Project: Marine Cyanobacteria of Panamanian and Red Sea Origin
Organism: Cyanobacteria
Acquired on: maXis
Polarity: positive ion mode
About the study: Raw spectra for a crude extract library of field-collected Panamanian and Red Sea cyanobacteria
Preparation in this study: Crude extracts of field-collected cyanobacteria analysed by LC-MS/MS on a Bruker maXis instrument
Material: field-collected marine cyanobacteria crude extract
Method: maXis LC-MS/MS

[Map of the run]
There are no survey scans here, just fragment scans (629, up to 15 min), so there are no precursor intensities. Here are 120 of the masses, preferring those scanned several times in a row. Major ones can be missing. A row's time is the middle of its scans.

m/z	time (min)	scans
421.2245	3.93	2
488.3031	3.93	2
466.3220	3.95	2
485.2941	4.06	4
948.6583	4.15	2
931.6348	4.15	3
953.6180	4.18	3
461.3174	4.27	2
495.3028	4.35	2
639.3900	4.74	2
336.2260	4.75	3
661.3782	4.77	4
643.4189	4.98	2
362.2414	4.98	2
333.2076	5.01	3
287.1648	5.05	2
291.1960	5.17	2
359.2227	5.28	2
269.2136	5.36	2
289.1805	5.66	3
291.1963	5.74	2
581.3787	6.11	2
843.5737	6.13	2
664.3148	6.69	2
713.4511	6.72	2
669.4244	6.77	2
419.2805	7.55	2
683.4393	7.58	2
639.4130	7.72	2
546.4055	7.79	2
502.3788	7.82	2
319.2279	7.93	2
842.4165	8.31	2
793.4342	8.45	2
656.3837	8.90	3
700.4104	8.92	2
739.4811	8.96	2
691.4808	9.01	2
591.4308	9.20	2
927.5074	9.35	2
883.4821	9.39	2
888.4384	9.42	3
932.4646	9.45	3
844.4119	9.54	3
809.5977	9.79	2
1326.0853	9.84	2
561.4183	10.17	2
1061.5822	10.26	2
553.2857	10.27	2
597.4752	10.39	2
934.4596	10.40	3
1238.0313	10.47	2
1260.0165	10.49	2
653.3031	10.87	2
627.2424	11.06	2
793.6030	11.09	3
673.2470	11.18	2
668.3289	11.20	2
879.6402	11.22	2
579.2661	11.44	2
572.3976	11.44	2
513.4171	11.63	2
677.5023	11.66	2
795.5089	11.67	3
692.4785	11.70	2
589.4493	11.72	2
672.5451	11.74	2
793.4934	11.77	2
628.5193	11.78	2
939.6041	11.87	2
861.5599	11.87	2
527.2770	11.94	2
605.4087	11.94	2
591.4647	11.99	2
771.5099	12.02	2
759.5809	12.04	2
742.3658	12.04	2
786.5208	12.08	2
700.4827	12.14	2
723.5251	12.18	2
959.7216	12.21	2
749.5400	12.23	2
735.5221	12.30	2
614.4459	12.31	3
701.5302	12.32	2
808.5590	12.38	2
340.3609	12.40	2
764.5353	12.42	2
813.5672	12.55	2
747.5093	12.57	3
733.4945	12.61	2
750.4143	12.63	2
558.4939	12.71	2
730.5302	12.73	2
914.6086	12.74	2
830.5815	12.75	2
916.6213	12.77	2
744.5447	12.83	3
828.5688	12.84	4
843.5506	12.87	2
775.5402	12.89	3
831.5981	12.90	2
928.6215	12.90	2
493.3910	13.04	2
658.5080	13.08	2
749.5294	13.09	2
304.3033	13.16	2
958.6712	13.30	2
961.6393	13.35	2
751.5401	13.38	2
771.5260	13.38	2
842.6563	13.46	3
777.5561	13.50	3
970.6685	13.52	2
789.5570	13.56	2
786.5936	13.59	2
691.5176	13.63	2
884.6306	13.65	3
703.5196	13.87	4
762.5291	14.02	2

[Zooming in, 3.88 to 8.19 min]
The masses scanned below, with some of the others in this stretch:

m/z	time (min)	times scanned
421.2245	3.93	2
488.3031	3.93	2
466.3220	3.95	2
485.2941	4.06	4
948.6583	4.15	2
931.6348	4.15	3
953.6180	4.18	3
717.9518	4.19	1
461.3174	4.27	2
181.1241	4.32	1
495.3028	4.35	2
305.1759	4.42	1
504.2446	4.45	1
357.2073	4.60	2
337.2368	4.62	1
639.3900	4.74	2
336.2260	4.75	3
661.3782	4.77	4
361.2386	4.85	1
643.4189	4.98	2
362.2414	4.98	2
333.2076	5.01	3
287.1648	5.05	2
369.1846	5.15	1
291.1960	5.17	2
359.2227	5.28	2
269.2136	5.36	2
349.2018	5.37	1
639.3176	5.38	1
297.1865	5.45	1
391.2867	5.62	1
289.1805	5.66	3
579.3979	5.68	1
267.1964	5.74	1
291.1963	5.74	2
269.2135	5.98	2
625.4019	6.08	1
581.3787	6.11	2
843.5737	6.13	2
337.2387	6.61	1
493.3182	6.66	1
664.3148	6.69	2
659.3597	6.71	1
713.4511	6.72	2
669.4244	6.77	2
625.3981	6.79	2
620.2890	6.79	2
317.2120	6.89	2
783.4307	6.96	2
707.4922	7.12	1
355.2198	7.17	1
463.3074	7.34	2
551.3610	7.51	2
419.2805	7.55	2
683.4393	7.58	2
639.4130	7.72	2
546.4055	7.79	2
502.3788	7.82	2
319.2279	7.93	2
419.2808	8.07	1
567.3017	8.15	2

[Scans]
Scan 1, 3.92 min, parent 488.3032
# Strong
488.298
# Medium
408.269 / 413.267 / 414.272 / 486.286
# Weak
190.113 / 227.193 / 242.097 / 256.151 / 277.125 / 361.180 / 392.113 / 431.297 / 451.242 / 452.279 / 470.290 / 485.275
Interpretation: Ion formula probably C26H43NNaO6+. This scan alone may not settle the call.
Assigned peaks: 256.151 = C11H23NNaO4+ | 408.269 = C21H39NNaO5+ (loss of C5H4O) | 413.267 = C24H38NaO4+ (loss of C2H5NO2) | 470.290 = C26H41NNaO5+ (loss of H2O) | 488.298 = C26H43NNaO6+ precursor

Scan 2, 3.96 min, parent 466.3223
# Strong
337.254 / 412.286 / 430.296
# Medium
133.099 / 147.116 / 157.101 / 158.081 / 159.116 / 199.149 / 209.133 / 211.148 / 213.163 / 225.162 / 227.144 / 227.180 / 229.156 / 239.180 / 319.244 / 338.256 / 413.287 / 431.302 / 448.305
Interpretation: C26H43NO6, seen as [M+H]+; assigned to glycocholic acid, CC(CCC(=O)NCC(=O)O)C1CCC2C3C(O)CC4CC(O)CCC4(C)C3CC(O)C12C. Class: Steroids and steroid derivatives.
Chance of each structure for C26H43NO6 [M+H]+: glycocholic acid, CC(CCC(=O)NCC(=O)O)C1CCC2C3C(O)CC4CC(O)CCC4(C)C3CC(O)C12C (0.90) | not listed (0.10)
Assigned peaks: 133.099 = C10H13+ | 147.116 = C11H15+ | 157.101 = C12H13+ | 158.081 = C7H12NO3+ | 159.116 = C12H15+ | 199.149 = C15H19+ | 209.133 = C16H17+ | 211.148 = C16H19+ | 213.163 = C16H21+ | 225.162 = C17H21+ | 227.144 = C16H19O+ | 227.180 = C17H23+ | 229.156 = C16H21O+ | 239.180 = C18H23+ | 319.244 = C24H31+ | 337.254 = C24H33O+ | 412.286 = C26H38NO3+ (loss of 3 H2O) | 430.296 = C26H40NO4+ (loss of 2 H2O) | 448.305 = C26H42NO5+ (loss of H2O)

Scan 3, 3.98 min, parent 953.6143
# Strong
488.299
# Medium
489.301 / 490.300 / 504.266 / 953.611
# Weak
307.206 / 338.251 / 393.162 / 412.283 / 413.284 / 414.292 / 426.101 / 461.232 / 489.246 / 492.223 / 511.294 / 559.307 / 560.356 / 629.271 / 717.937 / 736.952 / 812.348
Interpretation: Ion formula probably C52H86N2NaO12+.
Assigned peaks: 629.271 = C30H42N2NaO11+ | 953.611 = C52H86N2NaO12+ precursor

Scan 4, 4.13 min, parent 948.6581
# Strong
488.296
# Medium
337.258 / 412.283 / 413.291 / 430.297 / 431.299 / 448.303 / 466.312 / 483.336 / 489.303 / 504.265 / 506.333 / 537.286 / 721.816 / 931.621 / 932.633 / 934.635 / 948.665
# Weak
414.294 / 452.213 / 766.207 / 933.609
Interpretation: Ion formula probably C52H90N3O12+. Another ion of the same compound would help confirm this.
Assigned peaks: 337.258 = C17H37O6+ | 430.297 = C26H40NO4+ | 931.621 = C52H87N2O12+ (loss of NH3) | 934.635 = C51H88N3O12+ (loss of CH2)

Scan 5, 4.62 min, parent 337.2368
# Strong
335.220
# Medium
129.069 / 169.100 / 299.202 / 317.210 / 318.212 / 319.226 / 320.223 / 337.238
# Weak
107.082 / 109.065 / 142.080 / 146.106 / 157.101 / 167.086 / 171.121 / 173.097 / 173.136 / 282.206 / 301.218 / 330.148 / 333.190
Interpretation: Composition C20H33O4+; not identified further.

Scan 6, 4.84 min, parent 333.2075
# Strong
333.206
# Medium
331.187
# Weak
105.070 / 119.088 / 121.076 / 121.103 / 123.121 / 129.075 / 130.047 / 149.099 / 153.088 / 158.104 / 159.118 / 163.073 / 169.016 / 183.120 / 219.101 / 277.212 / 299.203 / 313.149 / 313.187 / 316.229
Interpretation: Ion formula probably C20H29O4+. This scan alone may not settle the call.

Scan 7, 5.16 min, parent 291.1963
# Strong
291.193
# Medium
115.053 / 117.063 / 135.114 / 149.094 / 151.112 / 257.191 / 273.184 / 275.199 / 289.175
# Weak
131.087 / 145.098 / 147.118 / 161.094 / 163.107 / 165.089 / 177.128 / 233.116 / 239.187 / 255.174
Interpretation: Ion formula probably C18H27O3+. This scan alone may not settle the call.

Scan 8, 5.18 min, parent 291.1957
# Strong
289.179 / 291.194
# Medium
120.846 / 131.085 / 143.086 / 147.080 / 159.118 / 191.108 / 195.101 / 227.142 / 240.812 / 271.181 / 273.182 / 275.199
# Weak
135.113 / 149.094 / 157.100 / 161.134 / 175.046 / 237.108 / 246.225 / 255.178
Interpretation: Ion formula probably C18H27O3+.
Assigned peaks: 131.085 = C10H11+ (loss of C8H16O3) | 143.086 = C11H11+ (loss of C7H16O3) | 147.080 = C10H11O+ (loss of C8H16O2) | 157.100 = C12H13+ (loss of C6H14O3) | 159.118 = C12H15+ (loss of C6H12O3) | 161.134 = C12H17+ (loss of C6H10O3) | 191.108 = C12H15O2+ (loss of C6H12O) | 195.101 = C11H15O3+ (loss of C7H12) | 227.142 = C16H19O+ | 273.182 = C18H25O2+ (loss of H2O) | 291.194 = C18H27O3+ precursor

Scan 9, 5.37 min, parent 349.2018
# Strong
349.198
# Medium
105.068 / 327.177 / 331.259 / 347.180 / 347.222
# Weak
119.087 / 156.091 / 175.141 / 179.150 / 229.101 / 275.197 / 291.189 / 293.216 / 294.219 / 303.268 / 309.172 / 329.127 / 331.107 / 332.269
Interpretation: Ion formula probably C18H30NaO5+. Another ion of the same compound would help confirm this.

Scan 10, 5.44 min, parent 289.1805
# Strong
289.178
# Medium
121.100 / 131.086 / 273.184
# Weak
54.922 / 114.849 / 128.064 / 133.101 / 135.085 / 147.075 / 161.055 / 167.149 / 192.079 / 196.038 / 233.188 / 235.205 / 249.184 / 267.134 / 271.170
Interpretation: Ion formula probably C18H25O3+.

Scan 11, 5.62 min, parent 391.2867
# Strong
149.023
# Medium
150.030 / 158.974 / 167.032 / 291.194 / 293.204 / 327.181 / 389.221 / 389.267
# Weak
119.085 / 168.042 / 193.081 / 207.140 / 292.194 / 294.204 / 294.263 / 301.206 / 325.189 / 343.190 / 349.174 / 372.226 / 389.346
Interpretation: Likely formula C24H38O4 ([M+H]+, ion C24H39O4+). Class: Benzene and substituted derivatives.
Assigned peaks: 119.085 = C9H11+ | 149.023 = C8H5O3+ | 167.032 = C8H7O4+ | 207.140 = C13H19O2+ (loss of C11H20O2) | 291.194 = C18H27O3+ (loss of C6H12O)

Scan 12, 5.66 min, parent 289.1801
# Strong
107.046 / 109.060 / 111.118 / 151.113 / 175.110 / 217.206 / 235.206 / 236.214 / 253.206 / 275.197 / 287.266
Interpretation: Ion formula probably C16H26NaO3+. Another ion of the same compound would help confirm this.

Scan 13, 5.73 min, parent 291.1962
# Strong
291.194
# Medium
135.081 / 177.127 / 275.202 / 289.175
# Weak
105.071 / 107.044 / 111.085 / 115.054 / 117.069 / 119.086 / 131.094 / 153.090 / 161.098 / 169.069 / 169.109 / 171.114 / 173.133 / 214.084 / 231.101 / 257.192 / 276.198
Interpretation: Composition C18H27O3+; not identified further.

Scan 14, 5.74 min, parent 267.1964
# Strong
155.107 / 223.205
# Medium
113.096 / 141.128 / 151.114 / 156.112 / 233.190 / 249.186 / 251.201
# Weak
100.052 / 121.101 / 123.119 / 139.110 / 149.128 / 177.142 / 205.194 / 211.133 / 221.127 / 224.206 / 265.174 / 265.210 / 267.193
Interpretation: Ion formula probably C16H27O3+.
Assigned peaks: 113.096 = C7H13O+ (loss of C9H14O2) | 121.101 = C9H13+ (loss of C7H14O3) | 123.119 = C9H15+ (loss of C7H12O3) | 139.110 = C9H15O+ (loss of C7H12O2) | 141.128 = C9H17O+ (loss of C7H10O2) | 155.107 = C9H15O2+ (loss of C7H12O) | 205.194 = C15H25+ (loss of CH2O3) | 211.133 = C12H19O3+ (loss of C4H8) | 223.205 = C15H27O+ (loss of CO2) | 249.186 = C16H25O2+ (loss of H2O) | 267.193 = C16H27O3+ precursor

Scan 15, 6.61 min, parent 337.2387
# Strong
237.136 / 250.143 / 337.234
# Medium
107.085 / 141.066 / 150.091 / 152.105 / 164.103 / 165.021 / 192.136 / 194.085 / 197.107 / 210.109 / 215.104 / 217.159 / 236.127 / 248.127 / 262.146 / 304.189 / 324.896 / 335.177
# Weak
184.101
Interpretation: Ion formula probably C20H33O4+. Another ion of the same compound would help confirm this. Much of the strong signal is not assigned to this ion.

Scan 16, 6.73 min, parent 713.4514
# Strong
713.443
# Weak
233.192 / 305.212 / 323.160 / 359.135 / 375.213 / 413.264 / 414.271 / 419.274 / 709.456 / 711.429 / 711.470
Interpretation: Ion formula probably C36H66NaO12+. Another ion of the same compound would help confirm this.
Assigned peaks: 233.192 = C16H25O+ | 419.274 = C23H40NaO5+ | 713.443 = C36H66NaO12+ precursor

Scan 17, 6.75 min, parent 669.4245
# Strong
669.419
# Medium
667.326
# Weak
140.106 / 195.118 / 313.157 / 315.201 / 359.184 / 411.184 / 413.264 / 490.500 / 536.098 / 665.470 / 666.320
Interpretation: Ion formula probably C34H62NaO11+. Another ion of the same compound would help confirm this.

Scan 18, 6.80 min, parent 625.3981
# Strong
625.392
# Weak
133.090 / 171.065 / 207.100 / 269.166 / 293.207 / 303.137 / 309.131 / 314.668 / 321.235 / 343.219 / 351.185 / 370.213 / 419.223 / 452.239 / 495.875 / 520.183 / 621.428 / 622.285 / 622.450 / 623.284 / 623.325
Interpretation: Ion formula probably C32H58NaO10+. Another ion of the same compound would help confirm this.

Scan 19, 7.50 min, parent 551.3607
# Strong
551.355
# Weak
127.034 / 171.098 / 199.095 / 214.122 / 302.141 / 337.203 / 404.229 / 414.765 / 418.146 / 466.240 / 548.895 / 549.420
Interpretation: Ion formula probably C31H51O8+. This scan alone may not settle the call.

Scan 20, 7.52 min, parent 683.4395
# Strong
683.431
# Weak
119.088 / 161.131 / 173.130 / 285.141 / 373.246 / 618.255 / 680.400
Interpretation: Ion formula probably C35H64NaO11+. Another ion of the same compound would help confirm this.

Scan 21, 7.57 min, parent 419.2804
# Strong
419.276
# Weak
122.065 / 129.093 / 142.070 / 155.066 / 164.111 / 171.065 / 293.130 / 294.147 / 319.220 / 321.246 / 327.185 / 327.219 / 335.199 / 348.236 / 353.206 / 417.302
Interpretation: Ion formula probably C23H40NaO5+. Another ion of the same compound would help confirm this.

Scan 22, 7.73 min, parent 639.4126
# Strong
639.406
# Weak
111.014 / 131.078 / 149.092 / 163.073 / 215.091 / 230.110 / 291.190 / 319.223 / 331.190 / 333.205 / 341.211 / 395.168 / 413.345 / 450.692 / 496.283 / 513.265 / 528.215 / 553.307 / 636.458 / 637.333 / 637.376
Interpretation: [M+Na]+ of C33H60O10; best candidate, uncertain: Nonoxynol-9, CCCCCCCCCc1ccc(OCCOCCOCCOCCOCCOCCOCCOCCOCCO)cc1. Another ion of the same compound would help confirm this.
Assigned peaks: 163.073 = C8H12NaO2+ | 291.190 = C16H28NaO3+ | 319.223 = C18H32NaO3+ | 395.168 = C18H28NaO8+ | 513.265 = C24H42NaO10+ (loss of C9H18) | 639.406 = C33H60NaO10+ precursor

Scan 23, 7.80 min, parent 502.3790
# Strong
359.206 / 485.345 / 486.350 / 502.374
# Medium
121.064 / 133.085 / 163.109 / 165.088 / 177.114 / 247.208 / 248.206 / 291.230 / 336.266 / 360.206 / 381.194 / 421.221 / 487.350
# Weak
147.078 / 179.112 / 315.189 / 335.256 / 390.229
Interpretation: Likely formula C27H48O7 ([M+NH4]+, ion C27H52NO7+). This scan alone may not settle the call.
Chance of each structure for C27H48O7 [M+NH4]+: CCCCCCC(C)(C)c1ccc(OCCOCCOCCOCCOCCOCCO)cc1 (0.36) | not listed (0.64)
Assigned peaks: 121.064 = C8H9O+ | 247.208 = C17H27O+ | 359.206 = C18H31O7+ (loss of C9H21N) | 360.206 = C17H30NO7+ (loss of C10H22) | 485.345 = C27H49O7+ (loss of NH3) | 502.374 = C27H52NO7+ precursor

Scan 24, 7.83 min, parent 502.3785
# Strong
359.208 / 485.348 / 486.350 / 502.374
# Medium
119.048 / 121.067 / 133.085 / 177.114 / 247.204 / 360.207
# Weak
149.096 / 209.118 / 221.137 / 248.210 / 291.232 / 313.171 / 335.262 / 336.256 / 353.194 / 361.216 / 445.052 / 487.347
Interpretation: Likely formula C27H48O7 ([M+NH4]+, ion C27H52NO7+).
Chance of each structure for C27H48O7 [M+NH4]+: CCCCCCC(C)(C)c1ccc(OCCOCCOCCOCCOCCOCCO)cc1 (0.50) | not listed (0.50)
Assigned peaks: 119.048 = C8H7O+ | 149.096 = C10H13O+ | 209.118 = C12H17O3+ | 247.204 = C17H27O+ | 359.208 = C18H31O7+ (loss of C9H21N) | 485.348 = C27H49O7+ (loss of NH3) | 502.374 = C27H52NO7+ precursor

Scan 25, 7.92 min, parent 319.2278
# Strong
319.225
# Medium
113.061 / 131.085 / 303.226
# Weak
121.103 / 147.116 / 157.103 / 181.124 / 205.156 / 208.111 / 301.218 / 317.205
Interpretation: Likely formula C20H30O3 ([M+H]+, ion C20H31O3+).
Chance of each structure for C20H30O3 [M+H]+: Oxymesterone, CC12CCC(=O)C(O)=C1CCC1C2CCC2(C)C1CCC2(C)O (0.29) | not listed (0.71)
Assigned peaks: 113.061 = C6H9O2+ | 131.085 = C10H11+ (loss of C10H20O3) | 147.116 = C11H15+ (loss of C9H16O3) | 181.124 = C11H17O2+ (loss of C9H14O) | 205.156 = C14H21O+ (loss of C6H10O2) | 301.218 = C20H29O2+ (loss of H2O) | 319.225 = C20H31O3+ precursor

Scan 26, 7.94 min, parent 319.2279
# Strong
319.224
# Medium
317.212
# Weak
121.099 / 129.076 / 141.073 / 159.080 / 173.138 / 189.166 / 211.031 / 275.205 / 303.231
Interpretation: Ion formula probably C20H31O3+. This scan alone may not settle the call.

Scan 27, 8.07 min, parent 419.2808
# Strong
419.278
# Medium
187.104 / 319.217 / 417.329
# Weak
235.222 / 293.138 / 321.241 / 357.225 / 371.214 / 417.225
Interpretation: Ion formula probably C23H40NaO5+. Another ion of the same compound would help confirm this.

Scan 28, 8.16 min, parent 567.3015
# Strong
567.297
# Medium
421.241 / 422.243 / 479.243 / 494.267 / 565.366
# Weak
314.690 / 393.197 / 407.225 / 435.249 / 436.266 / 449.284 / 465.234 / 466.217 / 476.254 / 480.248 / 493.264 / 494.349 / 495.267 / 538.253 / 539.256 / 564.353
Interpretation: Ion formula probably C34H39N4O4+. This scan alone may not settle the call.
Assigned peaks: 393.197 = C27H25N2O+ (loss of C7H14N2O3) | 421.241 = C28H29N4+ (loss of C6H10O4) | 435.249 = C28H35O4+ (loss of C6H4N4) | 436.266 = C31H34NO+ (loss of C3H5N3O3) | 465.234 = C29H29N4O2+ (loss of C5H10O2) | 466.217 = C29H28N3O3+ (loss of C5H11NO) | 479.243 = C30H31N4O2+ (loss of C4H8O2) | 493.264 = C31H33N4O2+ (loss of C3H6O2) | 494.267 = C33H36NO3+ (loss of CH3N3O) | 495.267 = C32H35N2O3+ (loss of C2H4N2O) | 567.297 = C34H39N4O4+ precursor

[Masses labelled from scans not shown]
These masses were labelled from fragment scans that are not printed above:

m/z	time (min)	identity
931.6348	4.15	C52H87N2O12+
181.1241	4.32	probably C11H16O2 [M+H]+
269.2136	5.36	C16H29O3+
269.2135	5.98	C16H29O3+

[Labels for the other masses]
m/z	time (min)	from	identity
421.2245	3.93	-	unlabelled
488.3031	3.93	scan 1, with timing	probably [M+Na]+ of the molecule that gives 466.3220 (glycocholic acid)
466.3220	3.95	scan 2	glycocholic acid, C26H43NO6 [M+H]+
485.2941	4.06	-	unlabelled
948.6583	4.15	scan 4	tentatively C52H90N3O12+
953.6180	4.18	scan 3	tentatively C52H86N2NaO12+
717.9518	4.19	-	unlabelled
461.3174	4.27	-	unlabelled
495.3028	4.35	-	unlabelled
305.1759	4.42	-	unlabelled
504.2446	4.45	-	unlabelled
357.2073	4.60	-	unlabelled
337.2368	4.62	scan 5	probably C20H33O4+
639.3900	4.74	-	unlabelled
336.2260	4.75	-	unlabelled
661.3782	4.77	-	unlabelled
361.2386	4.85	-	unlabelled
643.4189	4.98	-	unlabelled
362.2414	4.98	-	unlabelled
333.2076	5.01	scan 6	tentatively C20H29O4+
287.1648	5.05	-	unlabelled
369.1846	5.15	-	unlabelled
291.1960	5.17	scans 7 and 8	tentatively C18H27O3+
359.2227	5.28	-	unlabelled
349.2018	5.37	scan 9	tentatively C18H30NaO5+
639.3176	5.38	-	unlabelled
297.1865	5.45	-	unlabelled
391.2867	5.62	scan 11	probably C24H38O4 [M+H]+
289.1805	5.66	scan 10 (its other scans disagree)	tentatively C18H25O3+
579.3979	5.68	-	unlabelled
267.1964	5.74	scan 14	tentatively C16H27O3+
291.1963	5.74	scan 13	probably C18H27O3+
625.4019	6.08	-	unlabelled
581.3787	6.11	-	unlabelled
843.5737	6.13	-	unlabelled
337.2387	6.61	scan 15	tentatively C20H33O4+ (the spectrum may be mixed)
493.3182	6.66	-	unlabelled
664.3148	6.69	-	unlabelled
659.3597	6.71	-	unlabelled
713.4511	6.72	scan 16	tentatively C36H66NaO12+
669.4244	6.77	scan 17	tentatively C34H62NaO11+
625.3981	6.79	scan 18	tentatively C32H58NaO10+
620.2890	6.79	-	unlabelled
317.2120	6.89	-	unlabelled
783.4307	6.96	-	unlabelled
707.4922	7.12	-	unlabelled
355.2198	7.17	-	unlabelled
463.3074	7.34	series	likely a PEG-type polymer or detergent, in a series 44.026 Da apart in neutral mass
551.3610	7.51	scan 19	tentatively C31H51O8+, in a PEG-type series, so probably a contaminant
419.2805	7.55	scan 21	tentatively C23H40NaO5+, in a PEG-type series, so probably a contaminant
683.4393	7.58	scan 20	tentatively C35H64NaO11+, in a PEG-type series, so probably a contaminant
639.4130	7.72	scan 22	tentatively Nonoxynol-9, C33H60O10 [M+Na]+, usually a lab contaminant
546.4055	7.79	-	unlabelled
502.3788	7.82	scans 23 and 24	probably C27H48O7 [M+NH4]+
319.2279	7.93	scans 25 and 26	probably C20H30O3 [M+H]+
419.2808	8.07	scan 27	tentatively C23H40NaO5+, in a PEG-type series, so probably a contaminant
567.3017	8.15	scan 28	tentatively C34H39N4O4+

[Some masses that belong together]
- At 3.95 min, 2 masses probably come from one molecule, glycocholic acid (C26H43NO6): 466.3220 [M+H]+ and 488.3031 [M+Na]+.